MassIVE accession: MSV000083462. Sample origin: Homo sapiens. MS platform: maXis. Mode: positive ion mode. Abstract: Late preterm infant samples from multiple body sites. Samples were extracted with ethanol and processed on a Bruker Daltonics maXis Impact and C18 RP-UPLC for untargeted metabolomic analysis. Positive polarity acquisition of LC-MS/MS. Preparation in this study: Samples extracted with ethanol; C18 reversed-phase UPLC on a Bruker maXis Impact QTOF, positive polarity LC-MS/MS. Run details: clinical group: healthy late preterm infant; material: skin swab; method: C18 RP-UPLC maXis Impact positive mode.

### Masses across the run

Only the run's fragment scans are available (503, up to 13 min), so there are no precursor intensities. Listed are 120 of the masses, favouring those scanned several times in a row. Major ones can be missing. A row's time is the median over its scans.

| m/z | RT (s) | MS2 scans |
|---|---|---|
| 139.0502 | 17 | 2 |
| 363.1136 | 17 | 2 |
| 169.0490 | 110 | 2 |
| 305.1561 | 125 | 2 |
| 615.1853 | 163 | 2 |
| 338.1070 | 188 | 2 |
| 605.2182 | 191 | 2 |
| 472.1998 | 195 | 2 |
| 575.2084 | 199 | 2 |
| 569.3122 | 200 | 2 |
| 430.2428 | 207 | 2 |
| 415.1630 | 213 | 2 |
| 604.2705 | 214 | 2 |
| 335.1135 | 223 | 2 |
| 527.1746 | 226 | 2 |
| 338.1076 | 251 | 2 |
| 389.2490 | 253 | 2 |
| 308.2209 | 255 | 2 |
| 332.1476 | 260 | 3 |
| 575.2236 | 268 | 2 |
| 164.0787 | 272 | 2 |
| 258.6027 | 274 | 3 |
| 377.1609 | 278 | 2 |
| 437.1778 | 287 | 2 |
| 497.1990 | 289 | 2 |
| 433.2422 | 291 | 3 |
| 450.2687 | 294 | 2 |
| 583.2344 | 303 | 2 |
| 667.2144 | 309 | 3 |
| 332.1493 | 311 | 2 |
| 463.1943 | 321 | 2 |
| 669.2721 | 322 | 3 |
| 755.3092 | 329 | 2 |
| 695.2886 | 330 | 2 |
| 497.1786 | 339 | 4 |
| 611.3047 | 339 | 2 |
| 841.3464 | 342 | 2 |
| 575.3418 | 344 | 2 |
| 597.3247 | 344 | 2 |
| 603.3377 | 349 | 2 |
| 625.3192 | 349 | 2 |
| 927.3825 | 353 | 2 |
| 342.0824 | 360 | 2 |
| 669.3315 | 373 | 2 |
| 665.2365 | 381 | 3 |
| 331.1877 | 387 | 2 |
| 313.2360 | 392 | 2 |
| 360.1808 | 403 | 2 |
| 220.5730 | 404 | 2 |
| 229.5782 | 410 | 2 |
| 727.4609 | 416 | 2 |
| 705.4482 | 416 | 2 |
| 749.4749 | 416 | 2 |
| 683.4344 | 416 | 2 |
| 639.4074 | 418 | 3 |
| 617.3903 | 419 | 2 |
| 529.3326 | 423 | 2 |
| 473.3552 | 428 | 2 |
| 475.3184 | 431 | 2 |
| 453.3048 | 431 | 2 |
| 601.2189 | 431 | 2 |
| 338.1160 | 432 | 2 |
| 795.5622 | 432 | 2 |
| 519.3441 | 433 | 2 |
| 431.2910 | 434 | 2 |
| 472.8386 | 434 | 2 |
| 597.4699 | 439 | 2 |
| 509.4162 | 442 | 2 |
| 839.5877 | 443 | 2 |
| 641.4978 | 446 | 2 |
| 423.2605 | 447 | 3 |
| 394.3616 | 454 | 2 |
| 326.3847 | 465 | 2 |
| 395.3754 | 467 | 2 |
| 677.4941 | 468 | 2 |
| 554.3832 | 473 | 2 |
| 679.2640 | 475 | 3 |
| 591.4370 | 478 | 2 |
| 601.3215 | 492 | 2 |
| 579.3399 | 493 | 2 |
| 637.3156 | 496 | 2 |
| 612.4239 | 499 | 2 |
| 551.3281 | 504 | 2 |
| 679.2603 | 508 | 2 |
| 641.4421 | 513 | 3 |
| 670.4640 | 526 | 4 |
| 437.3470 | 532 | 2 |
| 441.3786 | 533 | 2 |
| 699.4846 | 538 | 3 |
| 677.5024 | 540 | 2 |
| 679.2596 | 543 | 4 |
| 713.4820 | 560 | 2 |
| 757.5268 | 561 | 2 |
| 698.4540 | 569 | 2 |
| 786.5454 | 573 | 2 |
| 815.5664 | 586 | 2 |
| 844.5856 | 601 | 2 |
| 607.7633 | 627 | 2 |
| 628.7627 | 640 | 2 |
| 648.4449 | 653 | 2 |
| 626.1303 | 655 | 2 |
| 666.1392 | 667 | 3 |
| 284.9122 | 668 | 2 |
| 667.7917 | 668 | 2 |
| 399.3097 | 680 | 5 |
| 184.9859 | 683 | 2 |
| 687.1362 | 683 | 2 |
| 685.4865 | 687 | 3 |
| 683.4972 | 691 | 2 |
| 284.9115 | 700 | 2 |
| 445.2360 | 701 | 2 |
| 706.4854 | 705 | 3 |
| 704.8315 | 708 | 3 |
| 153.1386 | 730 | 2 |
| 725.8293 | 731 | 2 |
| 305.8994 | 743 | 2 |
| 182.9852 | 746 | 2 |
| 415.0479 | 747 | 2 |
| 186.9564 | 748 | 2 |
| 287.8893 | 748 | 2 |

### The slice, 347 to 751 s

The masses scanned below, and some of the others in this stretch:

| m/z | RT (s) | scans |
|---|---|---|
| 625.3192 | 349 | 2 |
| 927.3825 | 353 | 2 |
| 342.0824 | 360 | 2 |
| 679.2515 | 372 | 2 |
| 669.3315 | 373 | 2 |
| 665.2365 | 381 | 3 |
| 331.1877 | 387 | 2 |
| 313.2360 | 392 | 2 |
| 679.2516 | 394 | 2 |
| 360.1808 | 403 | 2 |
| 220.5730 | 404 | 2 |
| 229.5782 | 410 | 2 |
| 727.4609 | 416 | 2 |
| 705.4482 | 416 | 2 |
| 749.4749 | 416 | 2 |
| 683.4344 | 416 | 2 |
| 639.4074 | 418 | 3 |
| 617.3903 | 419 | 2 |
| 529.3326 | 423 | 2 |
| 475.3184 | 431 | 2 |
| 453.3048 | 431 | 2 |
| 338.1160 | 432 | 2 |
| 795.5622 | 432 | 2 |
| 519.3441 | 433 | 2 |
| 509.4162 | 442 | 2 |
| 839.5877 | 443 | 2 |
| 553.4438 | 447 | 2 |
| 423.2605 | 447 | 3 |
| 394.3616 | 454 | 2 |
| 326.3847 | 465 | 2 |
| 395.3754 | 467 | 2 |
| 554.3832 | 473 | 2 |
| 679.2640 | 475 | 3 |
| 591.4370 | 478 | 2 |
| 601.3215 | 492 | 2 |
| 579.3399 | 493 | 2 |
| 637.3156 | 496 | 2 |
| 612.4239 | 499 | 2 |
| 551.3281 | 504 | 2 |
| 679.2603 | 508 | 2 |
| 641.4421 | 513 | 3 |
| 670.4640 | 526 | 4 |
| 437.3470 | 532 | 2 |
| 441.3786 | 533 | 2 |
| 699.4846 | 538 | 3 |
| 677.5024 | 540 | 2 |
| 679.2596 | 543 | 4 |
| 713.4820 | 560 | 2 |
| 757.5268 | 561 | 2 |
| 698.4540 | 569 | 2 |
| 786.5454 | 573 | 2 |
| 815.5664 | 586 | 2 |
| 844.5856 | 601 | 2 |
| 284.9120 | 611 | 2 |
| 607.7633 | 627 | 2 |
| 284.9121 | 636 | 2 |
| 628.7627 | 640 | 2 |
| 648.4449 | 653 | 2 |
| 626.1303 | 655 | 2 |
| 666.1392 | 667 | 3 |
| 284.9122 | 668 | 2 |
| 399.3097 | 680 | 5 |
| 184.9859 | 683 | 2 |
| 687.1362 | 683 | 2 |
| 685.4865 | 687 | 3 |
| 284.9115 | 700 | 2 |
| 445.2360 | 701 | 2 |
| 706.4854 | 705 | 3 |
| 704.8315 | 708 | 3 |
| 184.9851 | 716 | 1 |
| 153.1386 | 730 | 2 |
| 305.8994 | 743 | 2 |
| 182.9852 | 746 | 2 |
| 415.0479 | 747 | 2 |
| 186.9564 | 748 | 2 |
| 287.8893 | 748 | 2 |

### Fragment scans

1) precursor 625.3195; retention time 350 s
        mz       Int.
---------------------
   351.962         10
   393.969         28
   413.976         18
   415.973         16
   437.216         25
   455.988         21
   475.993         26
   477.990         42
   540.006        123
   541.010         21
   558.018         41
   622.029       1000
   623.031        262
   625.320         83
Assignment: Tentative composition C30H50NaO12+. This scan alone may not settle the call. Much of the strong signal is not assigned to this ion.

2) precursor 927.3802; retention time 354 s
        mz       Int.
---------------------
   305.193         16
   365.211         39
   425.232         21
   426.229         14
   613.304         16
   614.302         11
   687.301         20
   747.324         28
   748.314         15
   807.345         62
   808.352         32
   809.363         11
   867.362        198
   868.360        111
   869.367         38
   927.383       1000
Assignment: Precursor loses C2H4O2 to 867.362, C6H12O6 to 747.324. No confident formula. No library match.

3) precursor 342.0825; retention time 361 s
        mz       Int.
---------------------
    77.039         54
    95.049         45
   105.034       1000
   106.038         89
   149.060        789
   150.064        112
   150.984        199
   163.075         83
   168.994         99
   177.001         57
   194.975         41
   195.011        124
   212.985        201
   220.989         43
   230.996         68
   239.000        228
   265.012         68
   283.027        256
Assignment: Likely calcium adduct ion: CaC17H19N2OCl+. (p = 0.55)

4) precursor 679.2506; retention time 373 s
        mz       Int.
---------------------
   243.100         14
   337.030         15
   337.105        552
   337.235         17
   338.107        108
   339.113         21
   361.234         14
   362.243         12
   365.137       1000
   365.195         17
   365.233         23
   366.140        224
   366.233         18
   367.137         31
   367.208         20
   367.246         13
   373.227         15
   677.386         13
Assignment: Likely formula C19H20O5 ([2M+Na]+, ion C38H40NaO10+). This ion alone may not settle the call. (p = 0.80)

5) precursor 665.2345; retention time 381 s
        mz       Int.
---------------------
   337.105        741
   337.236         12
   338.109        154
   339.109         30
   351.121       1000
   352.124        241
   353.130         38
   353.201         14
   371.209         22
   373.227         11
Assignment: Ranked ion formulas (unconfirmed): C28H41O18+ 0.09. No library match.

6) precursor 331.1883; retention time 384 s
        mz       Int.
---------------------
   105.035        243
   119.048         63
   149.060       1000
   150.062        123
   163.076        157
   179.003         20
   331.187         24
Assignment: [M+Na]+ of C18H28O4; best candidate, uncertain: 2-(2-heptoxyethoxy)ethyl benzoate, CCCCCCCOCCOCCOC(=O)c1ccccc1. (p = 0.58).
Possible structures for C18H28O4 [M+Na]+ (probability): 2-(2-heptoxyethoxy)ethyl benzoate, CCCCCCCOCCOCCOC(=O)c1ccccc1 0.58; other 0.42
Fragment ions: 105.035 C7H5O+; 149.060 C9H9O2+ loss of C9H19NaO2; 163.076 C10H11O2+ loss of C8H17NaO2; 331.187 C18H28NaO4+ precursor

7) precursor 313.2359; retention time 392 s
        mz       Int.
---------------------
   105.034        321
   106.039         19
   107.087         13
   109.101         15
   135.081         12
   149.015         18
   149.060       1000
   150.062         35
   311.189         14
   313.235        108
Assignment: Ranked ion formulas (unconfirmed): C18H33O4+ 0.48. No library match.

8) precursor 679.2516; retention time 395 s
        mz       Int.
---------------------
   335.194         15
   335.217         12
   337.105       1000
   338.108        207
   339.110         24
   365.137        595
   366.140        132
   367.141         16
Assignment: Tentative composition C38H40NaO10+. This ion alone may not settle the call. (p = 0.65)

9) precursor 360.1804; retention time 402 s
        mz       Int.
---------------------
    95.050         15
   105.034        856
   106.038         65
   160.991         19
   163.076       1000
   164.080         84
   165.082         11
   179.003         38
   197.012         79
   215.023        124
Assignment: [M+NH4]+ of C20H22O5; best candidate, uncertain: Di(propylene glycol) dibenzoate, CC(COCC(C)OC(=O)c1ccccc1)OC(=O)c1ccccc1. (p = 0.62). Class: Benzene and substituted derivatives.
Possible structures for C20H22O5 [M+NH4]+ (probability): Di(propylene glycol) dibenzoate, CC(COCC(C)OC(=O)c1ccccc1)OC(=O)c1ccccc1 0.62; 2-(2-benzoyloxypropoxy)propyl benzoate, CC(COC(=O)c1ccccc1)OCC(C)OC(=O)c1ccccc1 0.14; 2-(1-benzoyloxypropan-2-yloxy)propyl benzoate, CC(COC(=O)c1ccccc1)OC(C)COC(=O)c1ccccc1 0.06; 3-(3-benzoyloxypropoxy)propyl benzoate, O=C(OCCCOCCCOC(=O)c1ccccc1)c1ccccc1 0.04; other 0.14
Fragment ions: 105.034 C7H5O+; 163.076 C10H11O2+ loss of C10H15NO3

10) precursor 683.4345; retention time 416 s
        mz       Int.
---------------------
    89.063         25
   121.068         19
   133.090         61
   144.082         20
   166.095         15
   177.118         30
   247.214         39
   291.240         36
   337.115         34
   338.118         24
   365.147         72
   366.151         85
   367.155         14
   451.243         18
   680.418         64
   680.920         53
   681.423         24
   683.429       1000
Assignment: Tentative composition C35H64NaO11+. This scan alone may not settle the call.

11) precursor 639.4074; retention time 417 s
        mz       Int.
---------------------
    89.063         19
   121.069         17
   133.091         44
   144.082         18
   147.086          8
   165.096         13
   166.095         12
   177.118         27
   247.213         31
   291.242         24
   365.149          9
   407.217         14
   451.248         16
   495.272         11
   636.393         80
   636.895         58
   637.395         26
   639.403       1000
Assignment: Tentative composition C33H60NaO10+. This scan alone may not settle the call.

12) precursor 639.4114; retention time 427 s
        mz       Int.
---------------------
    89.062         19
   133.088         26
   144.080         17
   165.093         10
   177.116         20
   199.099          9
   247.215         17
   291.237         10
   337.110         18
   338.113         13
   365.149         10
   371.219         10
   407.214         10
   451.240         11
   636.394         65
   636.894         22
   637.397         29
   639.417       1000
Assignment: Composition C33H60NaO10+; not identified further. This scan alone may not settle the call.

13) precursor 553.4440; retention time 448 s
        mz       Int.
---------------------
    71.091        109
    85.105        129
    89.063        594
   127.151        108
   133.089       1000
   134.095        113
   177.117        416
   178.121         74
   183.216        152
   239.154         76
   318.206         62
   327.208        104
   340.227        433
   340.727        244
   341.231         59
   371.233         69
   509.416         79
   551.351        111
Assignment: Tentative composition C28H61N2O8+. This ion alone may not settle the call. Much of the strong signal is not assigned to this ion.

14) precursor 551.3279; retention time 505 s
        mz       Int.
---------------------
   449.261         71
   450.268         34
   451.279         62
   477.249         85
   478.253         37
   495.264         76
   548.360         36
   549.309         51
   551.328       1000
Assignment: Likely formula C33H43FN2O4 ([M+H]+, ion C33H44FN2O4+). This scan alone may not settle the call. (p = 0.70).
Possible structures for C33H43FN2O4 [M+H]+ (probability): Cc1nc2c(cc(C3CCC(C)(C)CC3)n2C)c(-c2cc(F)c3c(c2C)CCCO3)c1C(OC(C)(C)C)C(=O)O 0.27; other 0.73
Fragment ions: 450.268 C28H36NO4+ loss of C5H8FN; 477.249 C30H34FO4+ loss of C3H10N2; 495.264 C29H36FN2O4+ loss of C4H8; 551.328 C33H44FN2O4+ precursor

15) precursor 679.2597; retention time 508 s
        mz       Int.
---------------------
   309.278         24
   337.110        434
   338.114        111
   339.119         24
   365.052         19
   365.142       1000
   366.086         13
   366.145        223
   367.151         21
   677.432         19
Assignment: Ranked ion formulas (unconfirmed): C33H43O15+ 0.37. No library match.

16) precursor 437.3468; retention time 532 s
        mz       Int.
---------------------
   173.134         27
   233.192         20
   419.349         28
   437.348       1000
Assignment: Tentative composition C30H45O2+. This scan alone may not settle the call. (p = 0.85).
Fragment ions: 173.134 C13H17+; 233.192 C16H25O+

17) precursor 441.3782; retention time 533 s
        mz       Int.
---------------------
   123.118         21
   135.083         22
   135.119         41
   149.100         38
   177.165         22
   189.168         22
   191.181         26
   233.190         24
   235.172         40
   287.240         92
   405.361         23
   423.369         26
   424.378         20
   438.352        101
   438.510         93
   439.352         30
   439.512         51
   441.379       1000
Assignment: Tentative composition C30H49O2+. This scan alone may not settle the call.

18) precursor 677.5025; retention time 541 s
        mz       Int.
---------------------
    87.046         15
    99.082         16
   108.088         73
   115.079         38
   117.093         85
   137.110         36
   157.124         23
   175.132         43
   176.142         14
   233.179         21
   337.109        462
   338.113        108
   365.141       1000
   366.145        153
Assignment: Tentative composition C37H70N2NaO7+. This scan alone may not settle the call.

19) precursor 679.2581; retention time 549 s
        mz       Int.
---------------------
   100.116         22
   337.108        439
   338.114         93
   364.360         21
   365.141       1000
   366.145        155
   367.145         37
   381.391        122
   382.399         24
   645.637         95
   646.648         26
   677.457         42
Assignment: Ranked ion formulas (unconfirmed): C33H43O15+ 0.31. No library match.

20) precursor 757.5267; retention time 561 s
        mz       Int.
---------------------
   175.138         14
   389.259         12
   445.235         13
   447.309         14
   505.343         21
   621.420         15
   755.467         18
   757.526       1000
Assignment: Tentative composition C42H75N2NaO6P+. This ion alone may not settle the call.

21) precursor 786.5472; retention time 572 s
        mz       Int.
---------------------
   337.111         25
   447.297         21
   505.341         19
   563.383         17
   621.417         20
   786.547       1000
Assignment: Tentatively the lipid PC O-36:6 (C44H78NO7P, [M+Na]+). This ion alone may not settle the call. (p = 0.54).
Fragment ions: 447.297 C25H45NaO3P+; 786.547 C44H78NNaO7P+ precursor

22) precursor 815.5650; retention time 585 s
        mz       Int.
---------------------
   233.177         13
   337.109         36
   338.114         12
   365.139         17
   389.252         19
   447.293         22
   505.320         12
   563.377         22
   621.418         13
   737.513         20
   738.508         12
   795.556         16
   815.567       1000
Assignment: Tentative composition C46H81NaO8P+. This ion alone may not settle the call.

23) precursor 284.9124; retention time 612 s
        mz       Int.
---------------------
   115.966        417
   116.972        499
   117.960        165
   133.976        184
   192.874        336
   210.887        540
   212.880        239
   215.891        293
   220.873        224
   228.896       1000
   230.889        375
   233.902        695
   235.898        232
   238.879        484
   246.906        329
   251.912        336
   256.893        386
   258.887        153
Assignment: Reads as inorganic or metal-containing ion. (p = 0.80)

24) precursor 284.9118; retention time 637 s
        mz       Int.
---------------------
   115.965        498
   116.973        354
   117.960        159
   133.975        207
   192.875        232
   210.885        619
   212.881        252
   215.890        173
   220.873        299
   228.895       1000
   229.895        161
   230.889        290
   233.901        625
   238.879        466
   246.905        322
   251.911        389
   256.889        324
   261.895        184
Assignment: Reads as inorganic or metal-containing ion. (p = 0.80)

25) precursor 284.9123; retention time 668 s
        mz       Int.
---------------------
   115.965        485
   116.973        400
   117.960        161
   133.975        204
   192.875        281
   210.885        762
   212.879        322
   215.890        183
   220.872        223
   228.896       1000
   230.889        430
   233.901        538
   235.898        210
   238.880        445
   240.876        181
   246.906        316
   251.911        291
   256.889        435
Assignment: Reads as inorganic or metal-containing ion. (p = 0.80)

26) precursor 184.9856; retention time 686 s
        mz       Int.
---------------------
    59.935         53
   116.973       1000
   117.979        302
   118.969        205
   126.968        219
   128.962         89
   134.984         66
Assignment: Reads as inorganic or metal-containing ion. (p = 0.80)

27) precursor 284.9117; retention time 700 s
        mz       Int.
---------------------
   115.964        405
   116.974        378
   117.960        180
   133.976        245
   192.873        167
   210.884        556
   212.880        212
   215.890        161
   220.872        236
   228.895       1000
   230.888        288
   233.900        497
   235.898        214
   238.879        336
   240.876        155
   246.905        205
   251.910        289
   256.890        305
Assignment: Reads as inorganic or metal-containing ion. (p = 0.80)

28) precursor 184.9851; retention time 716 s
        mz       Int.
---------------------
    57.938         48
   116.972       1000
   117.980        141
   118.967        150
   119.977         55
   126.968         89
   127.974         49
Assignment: Reads as inorganic or metal-containing ion. (p = 0.80)

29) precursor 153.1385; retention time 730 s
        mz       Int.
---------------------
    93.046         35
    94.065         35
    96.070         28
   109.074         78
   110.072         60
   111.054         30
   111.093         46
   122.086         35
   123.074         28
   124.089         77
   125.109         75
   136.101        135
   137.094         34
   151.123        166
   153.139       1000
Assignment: Composition C9H17N2+; not identified further.

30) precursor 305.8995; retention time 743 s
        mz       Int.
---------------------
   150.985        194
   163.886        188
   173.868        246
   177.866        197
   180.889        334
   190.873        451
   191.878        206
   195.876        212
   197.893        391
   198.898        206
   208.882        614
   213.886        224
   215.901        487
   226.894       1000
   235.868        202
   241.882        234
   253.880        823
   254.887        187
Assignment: Reads as inorganic or metal-containing ion. (p = 0.80)

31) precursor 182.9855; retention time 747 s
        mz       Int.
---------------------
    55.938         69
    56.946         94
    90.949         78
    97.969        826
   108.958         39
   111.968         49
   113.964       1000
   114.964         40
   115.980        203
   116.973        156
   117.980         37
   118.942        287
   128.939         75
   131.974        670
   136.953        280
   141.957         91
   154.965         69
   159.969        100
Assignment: Reads as inorganic or metal-containing ion. (p = 0.80)

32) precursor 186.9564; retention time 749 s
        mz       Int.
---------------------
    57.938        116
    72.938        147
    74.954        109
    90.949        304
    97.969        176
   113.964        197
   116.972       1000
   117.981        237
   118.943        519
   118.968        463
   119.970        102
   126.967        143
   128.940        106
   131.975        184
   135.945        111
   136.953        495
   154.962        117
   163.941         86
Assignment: Reads as inorganic or metal-containing ion. (p = 0.80)

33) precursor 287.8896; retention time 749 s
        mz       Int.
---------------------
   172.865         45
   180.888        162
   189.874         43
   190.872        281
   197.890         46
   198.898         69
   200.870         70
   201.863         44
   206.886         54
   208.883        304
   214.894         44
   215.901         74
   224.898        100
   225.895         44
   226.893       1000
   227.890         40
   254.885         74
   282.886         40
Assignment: Reads as inorganic or metal-containing ion. (p = 0.80)

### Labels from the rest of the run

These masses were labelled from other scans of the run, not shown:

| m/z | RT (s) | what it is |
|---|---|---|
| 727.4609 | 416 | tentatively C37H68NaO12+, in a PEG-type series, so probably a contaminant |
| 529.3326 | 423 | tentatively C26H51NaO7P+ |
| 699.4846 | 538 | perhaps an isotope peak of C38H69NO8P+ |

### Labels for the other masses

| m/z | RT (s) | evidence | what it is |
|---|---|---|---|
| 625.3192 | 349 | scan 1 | tentatively C30H50NaO12+ (the spectrum may be mixed) |
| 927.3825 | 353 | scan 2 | no label |
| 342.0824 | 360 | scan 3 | probably a calcium adduct ion |
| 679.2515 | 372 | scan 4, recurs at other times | probably C19H20O5 [2M+Na]+ (perhaps background, or a peak's tail) |
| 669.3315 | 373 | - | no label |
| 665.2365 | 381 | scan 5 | no label |
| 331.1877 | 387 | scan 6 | tentatively 2-(2-heptoxyethoxy)ethyl benzoate, C18H28O4 [M+Na]+, usually a lab contaminant |
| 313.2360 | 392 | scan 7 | no label |
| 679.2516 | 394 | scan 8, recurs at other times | tentatively C38H40NaO10+ (perhaps background, or a peak's tail) |
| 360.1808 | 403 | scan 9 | tentatively Di(propylene glycol) dibenzoate, C20H22O5 [M+NH4]+, usually a lab contaminant |
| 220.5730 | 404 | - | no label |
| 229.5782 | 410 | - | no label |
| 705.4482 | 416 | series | likely a PEG-type polymer or detergent, in a series 44.026 Da apart in neutral mass |
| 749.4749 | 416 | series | likely a PEG-type polymer or detergent, in a series 44.026 Da apart in neutral mass |
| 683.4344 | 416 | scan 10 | tentatively C35H64NaO11+, in a PEG-type series, so probably a contaminant |
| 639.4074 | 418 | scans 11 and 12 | tentatively C33H60NaO10+ |
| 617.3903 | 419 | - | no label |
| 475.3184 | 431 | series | likely a PEG-type polymer or detergent, in a series 44.026 Da apart in neutral mass |
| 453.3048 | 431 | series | likely a PEG-type polymer or detergent, in a series 44.026 Da apart in neutral mass |
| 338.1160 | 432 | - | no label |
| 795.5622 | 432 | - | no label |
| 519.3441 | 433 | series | likely a PEG-type polymer or detergent, in a series 44.026 Da apart in neutral mass |
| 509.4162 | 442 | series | likely a PEG-type polymer or detergent, in a series 44.026 Da apart in neutral mass |
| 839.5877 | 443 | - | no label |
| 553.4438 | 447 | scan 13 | tentatively C28H61N2O8+ (the spectrum may be mixed) |
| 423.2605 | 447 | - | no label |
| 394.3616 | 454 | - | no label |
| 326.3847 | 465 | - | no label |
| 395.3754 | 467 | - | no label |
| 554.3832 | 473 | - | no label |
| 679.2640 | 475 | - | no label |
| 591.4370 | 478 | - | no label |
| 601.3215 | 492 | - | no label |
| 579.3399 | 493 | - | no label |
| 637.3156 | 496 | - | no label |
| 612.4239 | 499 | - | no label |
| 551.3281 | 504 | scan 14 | probably C33H43FN2O4 [M+H]+ |
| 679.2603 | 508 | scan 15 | no label |
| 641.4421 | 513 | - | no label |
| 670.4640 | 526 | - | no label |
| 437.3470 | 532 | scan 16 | tentatively C30H45O2+ |
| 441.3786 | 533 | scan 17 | tentatively C30H49O2+ |
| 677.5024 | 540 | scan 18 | tentatively C37H70N2NaO7+ |
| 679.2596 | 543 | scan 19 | no label |
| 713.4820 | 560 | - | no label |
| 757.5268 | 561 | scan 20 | tentatively C42H75N2NaO6P+ |
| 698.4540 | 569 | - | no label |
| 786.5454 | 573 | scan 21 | tentatively PC O-36:6, C44H78NO7P [M+Na]+ |
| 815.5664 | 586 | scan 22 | tentatively C46H81NaO8P+ |
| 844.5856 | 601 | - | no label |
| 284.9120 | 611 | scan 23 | probably an inorganic or metal-containing ion |
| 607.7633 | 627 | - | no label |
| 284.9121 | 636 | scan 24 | probably an inorganic or metal-containing ion |
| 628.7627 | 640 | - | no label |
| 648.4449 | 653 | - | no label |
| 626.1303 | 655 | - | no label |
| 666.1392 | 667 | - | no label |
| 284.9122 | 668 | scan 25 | probably an inorganic or metal-containing ion |
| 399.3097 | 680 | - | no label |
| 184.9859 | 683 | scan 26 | probably an inorganic or metal-containing ion |
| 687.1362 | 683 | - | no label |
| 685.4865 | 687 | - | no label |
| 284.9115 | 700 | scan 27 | probably an inorganic or metal-containing ion |
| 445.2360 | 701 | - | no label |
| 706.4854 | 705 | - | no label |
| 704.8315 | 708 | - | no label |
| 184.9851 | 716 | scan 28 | probably an inorganic or metal-containing ion |
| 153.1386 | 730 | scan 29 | probably C9H17N2+ |
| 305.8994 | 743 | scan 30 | probably an inorganic or metal-containing ion |
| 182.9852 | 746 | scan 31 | probably an inorganic or metal-containing ion |
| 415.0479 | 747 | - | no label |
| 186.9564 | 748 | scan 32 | probably an inorganic or metal-containing ion |
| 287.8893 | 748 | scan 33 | probably an inorganic or metal-containing ion |